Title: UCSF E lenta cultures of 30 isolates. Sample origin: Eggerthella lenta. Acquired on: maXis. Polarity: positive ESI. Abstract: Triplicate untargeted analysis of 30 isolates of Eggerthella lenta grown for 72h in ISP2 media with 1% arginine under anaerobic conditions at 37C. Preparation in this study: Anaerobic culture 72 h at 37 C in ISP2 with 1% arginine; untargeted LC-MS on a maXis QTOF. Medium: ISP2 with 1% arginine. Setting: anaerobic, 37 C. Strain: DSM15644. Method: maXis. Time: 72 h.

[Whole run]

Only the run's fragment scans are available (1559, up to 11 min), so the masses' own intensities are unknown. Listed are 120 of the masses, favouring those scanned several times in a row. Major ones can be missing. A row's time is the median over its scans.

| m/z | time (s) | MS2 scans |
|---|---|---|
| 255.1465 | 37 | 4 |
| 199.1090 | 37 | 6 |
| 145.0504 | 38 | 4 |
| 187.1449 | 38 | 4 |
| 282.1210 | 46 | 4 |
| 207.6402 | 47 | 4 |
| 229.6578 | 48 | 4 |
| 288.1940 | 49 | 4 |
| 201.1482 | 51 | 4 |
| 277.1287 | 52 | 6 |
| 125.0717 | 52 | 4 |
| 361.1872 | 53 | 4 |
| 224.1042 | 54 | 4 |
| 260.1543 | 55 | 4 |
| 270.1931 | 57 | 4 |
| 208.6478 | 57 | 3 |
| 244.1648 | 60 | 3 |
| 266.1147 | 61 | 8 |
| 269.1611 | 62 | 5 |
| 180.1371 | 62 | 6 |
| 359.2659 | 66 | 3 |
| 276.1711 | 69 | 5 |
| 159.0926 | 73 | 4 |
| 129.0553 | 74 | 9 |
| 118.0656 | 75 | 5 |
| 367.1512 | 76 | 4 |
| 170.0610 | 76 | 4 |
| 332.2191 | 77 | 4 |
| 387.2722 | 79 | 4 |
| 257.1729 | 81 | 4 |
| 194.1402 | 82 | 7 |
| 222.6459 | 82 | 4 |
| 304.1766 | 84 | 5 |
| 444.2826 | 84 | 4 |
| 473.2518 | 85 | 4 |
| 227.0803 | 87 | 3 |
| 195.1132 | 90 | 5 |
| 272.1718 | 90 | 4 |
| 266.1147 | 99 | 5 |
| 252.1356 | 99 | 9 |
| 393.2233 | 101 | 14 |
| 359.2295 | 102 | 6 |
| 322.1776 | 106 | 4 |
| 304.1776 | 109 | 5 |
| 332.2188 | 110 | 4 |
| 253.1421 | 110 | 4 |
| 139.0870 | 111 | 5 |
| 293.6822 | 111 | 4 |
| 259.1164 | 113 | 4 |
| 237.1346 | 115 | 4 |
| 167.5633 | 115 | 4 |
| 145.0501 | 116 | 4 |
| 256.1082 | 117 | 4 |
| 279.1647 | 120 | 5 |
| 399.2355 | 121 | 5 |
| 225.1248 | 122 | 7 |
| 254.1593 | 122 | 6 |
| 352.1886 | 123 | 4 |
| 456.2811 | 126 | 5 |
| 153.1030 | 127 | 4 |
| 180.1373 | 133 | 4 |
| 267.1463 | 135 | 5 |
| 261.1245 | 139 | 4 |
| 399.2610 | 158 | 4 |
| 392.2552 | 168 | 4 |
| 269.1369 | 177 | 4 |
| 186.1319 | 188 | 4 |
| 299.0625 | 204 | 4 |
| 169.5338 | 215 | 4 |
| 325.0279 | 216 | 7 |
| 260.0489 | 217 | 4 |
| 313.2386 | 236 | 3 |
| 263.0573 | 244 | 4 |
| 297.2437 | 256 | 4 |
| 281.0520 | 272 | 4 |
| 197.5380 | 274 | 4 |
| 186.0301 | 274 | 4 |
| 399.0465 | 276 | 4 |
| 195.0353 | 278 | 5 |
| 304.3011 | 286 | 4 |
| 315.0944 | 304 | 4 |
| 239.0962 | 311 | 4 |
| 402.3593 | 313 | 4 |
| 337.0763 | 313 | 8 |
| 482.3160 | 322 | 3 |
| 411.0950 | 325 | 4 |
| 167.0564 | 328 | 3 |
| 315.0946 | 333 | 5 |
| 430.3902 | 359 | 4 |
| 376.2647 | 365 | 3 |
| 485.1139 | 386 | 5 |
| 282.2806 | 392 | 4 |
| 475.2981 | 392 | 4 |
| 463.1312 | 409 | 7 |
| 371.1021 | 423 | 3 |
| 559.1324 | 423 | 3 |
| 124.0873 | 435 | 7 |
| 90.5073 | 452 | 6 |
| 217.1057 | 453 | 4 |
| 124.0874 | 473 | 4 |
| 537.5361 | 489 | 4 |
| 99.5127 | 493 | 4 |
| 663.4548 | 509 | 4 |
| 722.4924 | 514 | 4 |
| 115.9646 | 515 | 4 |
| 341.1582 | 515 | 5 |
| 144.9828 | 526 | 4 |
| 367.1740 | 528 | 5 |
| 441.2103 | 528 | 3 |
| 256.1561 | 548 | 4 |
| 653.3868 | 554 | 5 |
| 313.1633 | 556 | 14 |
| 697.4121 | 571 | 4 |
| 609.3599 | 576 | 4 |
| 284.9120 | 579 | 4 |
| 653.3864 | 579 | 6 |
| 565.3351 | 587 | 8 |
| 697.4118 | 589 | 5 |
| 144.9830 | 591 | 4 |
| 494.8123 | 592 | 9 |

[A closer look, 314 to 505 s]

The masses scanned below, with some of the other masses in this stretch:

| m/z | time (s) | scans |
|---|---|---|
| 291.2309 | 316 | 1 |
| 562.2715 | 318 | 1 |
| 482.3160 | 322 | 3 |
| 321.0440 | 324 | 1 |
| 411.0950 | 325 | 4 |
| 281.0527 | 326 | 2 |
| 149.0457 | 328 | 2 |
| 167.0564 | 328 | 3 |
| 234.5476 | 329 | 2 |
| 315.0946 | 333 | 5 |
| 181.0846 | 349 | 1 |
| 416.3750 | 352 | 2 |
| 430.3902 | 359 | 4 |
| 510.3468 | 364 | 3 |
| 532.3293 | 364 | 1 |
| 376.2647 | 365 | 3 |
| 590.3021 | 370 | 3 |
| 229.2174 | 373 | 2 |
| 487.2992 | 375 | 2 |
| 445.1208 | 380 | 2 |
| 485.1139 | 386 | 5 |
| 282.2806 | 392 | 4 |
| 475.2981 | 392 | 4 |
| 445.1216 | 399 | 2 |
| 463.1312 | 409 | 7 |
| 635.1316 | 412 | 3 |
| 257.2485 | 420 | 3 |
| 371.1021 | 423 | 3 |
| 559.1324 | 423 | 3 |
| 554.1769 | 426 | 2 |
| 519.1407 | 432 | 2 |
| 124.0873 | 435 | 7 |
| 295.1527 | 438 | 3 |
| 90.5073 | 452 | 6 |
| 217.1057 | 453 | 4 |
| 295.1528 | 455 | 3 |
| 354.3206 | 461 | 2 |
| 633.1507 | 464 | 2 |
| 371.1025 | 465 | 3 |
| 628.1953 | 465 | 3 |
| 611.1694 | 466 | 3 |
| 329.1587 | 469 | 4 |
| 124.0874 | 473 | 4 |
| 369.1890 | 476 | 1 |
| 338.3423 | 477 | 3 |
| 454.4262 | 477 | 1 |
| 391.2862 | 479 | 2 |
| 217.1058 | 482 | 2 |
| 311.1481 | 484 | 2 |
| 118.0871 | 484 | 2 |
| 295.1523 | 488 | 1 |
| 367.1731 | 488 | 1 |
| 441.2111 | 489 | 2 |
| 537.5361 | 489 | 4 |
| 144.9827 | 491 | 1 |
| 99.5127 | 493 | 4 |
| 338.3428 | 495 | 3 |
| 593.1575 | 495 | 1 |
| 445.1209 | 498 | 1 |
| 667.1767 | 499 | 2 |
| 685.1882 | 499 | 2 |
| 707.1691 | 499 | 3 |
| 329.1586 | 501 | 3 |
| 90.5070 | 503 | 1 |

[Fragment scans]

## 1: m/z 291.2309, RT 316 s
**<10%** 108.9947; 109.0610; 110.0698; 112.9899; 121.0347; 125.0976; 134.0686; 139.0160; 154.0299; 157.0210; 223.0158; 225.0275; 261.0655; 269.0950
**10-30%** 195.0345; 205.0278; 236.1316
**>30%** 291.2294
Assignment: No annotation.

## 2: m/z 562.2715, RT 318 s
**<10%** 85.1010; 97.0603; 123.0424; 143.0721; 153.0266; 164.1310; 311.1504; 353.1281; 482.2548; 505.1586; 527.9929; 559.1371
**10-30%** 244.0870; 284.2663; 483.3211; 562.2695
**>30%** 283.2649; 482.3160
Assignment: Precursor loses SO3 to 482.3160. Small ions: 85.1010 C6H13+.

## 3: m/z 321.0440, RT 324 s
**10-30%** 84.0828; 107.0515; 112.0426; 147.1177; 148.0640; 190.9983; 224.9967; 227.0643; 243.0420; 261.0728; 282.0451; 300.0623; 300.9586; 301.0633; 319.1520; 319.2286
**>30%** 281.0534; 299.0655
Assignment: No confident match or formula.

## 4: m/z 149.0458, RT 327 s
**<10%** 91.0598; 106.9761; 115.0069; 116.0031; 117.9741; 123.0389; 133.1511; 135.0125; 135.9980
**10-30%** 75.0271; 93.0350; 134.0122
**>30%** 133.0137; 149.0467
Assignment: Candidate ion formulas, none certain: C6H13S2+, score 0.22.

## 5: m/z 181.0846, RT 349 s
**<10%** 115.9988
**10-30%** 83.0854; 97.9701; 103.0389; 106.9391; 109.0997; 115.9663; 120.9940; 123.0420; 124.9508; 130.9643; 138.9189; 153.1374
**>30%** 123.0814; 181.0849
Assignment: Small ions: 103.0389 C4H7O3+, 83.0854 C6H11+.

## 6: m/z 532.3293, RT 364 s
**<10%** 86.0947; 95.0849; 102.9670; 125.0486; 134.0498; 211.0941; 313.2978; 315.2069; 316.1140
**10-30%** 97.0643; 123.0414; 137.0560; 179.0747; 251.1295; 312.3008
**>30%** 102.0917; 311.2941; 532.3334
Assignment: Small ions: 95.0849 C7H11+.

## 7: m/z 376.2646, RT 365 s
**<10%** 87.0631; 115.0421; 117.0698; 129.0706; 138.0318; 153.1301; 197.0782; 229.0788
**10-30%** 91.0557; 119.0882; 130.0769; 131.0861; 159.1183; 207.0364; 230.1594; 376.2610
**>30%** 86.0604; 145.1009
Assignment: Ion C26H34NO+, likely [M+H]+ of C26H33NO; structure open. This scan alone may not settle the call. Estimated probability 0.80.
Assigned peaks:
m/z 86.0604 C4H8NO+
m/z 117.0698 C9H9+
m/z 129.0706 C10H9+
m/z 131.0861 C10H11+
m/z 145.1009 C11H13+
m/z 376.2610 C26H34NO+ (precursor)

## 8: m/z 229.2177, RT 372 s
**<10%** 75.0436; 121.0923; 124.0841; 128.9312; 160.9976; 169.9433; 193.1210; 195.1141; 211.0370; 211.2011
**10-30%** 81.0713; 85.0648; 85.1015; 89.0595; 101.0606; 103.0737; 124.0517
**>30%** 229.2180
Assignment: Ion formula probably C14H29O2+.

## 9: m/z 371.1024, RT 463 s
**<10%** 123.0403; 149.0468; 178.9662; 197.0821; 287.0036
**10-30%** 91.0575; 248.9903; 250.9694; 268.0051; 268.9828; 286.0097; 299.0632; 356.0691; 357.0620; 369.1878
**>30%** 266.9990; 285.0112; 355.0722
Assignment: Reads as siloxane background ion. Estimated probability 0.60.

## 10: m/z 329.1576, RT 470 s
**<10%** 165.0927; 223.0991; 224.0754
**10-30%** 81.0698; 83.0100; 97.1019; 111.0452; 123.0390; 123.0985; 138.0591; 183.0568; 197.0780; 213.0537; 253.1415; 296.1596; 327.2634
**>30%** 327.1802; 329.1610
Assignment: Small ions: 111.0452 C6H7O2+, 97.1019 C7H13+, 81.0698 C6H9+.

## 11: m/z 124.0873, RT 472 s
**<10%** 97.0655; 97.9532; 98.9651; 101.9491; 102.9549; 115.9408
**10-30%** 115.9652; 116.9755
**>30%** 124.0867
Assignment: Ion formula probably C6H10N3+. This scan alone may not settle the call.

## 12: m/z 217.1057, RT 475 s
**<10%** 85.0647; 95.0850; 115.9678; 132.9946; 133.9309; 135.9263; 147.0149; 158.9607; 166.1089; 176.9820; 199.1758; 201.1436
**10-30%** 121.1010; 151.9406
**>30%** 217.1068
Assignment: Small ions: 95.0850 C7H11+.

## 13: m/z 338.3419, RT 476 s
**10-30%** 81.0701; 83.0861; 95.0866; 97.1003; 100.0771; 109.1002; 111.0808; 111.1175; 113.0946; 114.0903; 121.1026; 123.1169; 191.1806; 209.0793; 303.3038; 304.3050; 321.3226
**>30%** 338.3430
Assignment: A weak lead: FA 22:1 amide, C22H43NO, [M+H]+.

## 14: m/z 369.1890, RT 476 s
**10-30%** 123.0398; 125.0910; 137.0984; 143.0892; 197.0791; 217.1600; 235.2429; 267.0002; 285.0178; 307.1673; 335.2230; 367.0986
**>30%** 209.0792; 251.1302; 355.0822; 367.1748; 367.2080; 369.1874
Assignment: Not annotated.

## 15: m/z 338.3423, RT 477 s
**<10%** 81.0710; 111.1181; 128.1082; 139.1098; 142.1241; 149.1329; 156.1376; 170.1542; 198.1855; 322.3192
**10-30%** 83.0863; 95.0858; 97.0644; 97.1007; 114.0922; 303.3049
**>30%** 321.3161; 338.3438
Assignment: Ion C22H44NO+, likely [M+H]+ of C22H43NO; structure open. Estimated probability 0.96. Class: Fatty Acyls.
Assigned peaks:
m/z 81.0710 C6H9+
m/z 83.0863 C6H11+
m/z 95.0858 C7H11+
m/z 97.0644 C6H9O+
m/z 97.1007 C7H13+
m/z 114.0922 C6H12NO+
m/z 128.1082 C7H14NO+
m/z 149.1329 C11H17+
m/z 156.1376 C9H18NO+ (C13H26 lost)
m/z 170.1542 C10H20NO+ (C12H24 lost)
m/z 198.1855 C12H24NO+ (C10H20 lost)
m/z 303.3049 C22H39+ (H2O + NH3 lost)
m/z 321.3161 C22H41O+ (NH3 lost)
m/z 338.3438 C22H44NO+ (precursor)

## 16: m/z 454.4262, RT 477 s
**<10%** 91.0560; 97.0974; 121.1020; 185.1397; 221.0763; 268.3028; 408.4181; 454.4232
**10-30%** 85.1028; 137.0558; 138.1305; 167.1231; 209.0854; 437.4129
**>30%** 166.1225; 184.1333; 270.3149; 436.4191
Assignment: The ion is C28H56NO3+. This scan alone may not settle the call.

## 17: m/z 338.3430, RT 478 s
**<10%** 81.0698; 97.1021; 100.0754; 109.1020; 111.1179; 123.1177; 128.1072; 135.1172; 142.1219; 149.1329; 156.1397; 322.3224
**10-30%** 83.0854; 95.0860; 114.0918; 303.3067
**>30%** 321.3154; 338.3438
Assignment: Lipid FA 22:1 amide (C22H43NO, [M+H]+), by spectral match. Compound class: fatty acid amide.
Assigned peaks:
m/z 81.0698 C6H9+
m/z 83.0854 C6H11+
m/z 95.0860 C7H11+
m/z 97.1021 C7H13+
m/z 100.0754 C5H10NO+
m/z 109.1020 C8H13+
m/z 111.1179 C8H15+
m/z 114.0918 C6H12NO+
m/z 123.1177 C9H15+
m/z 128.1072 C7H14NO+
m/z 135.1172 C10H15+
m/z 149.1329 C11H17+
m/z 303.3067 C22H39+ (H2O + NH3 lost)
m/z 321.3154 C22H41O+ (NH3 lost)
m/z 338.3438 C22H44NO+ (precursor)

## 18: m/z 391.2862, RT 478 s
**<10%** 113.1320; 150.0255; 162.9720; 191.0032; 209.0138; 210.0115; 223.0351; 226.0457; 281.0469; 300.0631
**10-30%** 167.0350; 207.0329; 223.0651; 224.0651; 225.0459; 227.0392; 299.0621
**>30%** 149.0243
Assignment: The ion is C24H39O4+. Estimated probability 0.99. Class: Benzene and substituted derivatives.
Assigned peaks:
m/z 113.1320 C8H17+
m/z 149.0243 C8H5O3+
m/z 167.0350 C8H7O4+

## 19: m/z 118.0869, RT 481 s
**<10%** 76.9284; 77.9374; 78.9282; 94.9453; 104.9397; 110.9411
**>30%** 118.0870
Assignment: Ion formula probably C5H12NO2+.

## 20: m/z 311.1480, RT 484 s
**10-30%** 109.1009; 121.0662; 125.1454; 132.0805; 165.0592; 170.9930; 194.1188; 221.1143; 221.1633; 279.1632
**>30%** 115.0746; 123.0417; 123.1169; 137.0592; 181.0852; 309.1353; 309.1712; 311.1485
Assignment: Small ions: 132.0805 C9H10N+, 123.1169 C9H15+, 109.1009 C8H13+.

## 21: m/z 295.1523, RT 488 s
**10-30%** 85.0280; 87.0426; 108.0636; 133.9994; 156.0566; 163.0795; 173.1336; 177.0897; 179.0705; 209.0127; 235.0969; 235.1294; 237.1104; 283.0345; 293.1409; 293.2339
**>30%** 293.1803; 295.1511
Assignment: Small ions: 85.0280 C4H5O2+.

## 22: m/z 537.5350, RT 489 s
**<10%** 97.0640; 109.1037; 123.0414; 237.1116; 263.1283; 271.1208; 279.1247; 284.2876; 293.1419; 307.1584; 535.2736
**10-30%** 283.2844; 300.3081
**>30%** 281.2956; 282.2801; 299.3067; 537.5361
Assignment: Tentatively N-[2-(hexadecanoylamino)ethyl]hexadecanamide, CCCCCCCCCCCCCCCC(=O)NCCNC(=O)CCCCCCCCCCCCCCC or a related isomer (C34H68N2O2, [M+H]+). Estimated probability 0.65. Class: Fatty Acyls.
Assigned peaks:
m/z 281.2956 C18H37N2+
m/z 282.2801 C18H36NO+
m/z 299.3067 C18H39N2O+
m/z 537.5361 C34H69N2O2+ (precursor)

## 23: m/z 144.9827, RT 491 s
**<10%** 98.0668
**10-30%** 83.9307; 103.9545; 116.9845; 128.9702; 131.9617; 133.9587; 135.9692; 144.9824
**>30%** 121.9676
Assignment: Ion formula probably C5H2N2NaS+. This scan alone may not settle the call. Much of the strong signal is not assigned to this ion.

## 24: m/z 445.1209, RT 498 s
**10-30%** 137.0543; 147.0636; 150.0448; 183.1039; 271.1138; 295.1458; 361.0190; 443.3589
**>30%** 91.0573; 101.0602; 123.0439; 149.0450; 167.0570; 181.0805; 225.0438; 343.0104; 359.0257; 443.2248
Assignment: Reads as siloxane background ion. Estimated probability 0.65.

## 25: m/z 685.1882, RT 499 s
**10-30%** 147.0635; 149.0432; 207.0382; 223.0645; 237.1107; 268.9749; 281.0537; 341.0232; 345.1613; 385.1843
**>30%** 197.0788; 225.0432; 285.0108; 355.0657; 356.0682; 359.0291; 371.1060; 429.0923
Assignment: Unassigned.

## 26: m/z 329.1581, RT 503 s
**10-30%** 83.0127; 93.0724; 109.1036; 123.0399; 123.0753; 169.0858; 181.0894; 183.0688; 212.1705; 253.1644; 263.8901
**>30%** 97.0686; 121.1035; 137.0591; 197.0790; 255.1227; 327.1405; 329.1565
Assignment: Small ions: 83.0127 C4H3O2+.

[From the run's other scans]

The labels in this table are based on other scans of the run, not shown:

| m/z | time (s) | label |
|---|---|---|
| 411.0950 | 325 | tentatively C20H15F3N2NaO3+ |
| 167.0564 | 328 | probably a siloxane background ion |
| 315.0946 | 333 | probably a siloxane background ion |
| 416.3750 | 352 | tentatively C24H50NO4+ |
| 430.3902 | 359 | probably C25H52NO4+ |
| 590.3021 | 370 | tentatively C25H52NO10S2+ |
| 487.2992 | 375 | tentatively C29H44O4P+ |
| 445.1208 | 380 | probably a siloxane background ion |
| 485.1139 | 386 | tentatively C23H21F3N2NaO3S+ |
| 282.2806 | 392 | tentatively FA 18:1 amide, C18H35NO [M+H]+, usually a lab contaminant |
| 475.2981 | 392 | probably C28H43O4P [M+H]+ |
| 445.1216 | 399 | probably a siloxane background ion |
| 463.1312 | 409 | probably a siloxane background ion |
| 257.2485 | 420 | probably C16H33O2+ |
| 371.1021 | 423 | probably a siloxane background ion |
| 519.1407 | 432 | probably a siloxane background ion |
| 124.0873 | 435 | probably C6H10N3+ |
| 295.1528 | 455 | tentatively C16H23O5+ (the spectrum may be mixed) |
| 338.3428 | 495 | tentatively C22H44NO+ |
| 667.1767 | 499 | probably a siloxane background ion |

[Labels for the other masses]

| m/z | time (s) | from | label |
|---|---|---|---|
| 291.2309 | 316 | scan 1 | unknown |
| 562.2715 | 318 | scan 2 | unknown |
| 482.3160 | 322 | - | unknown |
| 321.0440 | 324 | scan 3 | unknown |
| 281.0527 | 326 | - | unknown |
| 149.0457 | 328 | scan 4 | unknown |
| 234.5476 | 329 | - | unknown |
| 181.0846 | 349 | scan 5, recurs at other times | unknown (perhaps background, or a peak's tail) |
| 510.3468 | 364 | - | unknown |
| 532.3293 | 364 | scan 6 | unknown |
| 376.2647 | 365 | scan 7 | probably C26H33NO [M+H]+ |
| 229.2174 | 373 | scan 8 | tentatively C14H29O2+ |
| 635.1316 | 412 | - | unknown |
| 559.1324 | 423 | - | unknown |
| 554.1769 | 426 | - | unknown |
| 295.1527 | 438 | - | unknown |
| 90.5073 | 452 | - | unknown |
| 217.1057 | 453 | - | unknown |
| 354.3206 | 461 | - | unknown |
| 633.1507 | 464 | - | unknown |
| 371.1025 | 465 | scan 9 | probably a siloxane background ion |
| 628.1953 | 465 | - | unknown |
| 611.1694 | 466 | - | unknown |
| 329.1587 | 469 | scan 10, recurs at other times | unknown (perhaps background, or a peak's tail) |
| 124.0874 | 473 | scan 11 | tentatively C6H10N3+ |
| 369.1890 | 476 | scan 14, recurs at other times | unknown (perhaps background, or a peak's tail) |
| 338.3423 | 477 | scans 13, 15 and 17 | putatively FA 22:1 amide, C22H43NO [M+H]+, usually a lab contaminant |
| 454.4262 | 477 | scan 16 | probably C28H56NO3+ |
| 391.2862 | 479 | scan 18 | C24H39O4+ |
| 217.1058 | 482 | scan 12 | unknown |
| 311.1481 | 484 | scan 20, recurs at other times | unknown (perhaps background, or a peak's tail) |
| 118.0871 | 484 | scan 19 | tentatively C5H12NO2+ |
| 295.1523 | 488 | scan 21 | unknown |
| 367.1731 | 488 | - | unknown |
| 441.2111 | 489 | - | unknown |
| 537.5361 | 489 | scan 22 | tentatively N-[2-(hexadecanoylamino)ethyl]hexadecanamide or an isomer, C34H68N2O2 [M+H]+, usually a lab contaminant |
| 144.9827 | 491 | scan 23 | tentatively C5H2N2NaS+ (the spectrum may be mixed) |
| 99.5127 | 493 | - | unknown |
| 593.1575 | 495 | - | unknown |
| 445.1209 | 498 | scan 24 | probably a siloxane background ion |
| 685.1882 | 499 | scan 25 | unknown |
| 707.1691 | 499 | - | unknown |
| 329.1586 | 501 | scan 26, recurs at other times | unknown (perhaps background, or a peak's tail) |
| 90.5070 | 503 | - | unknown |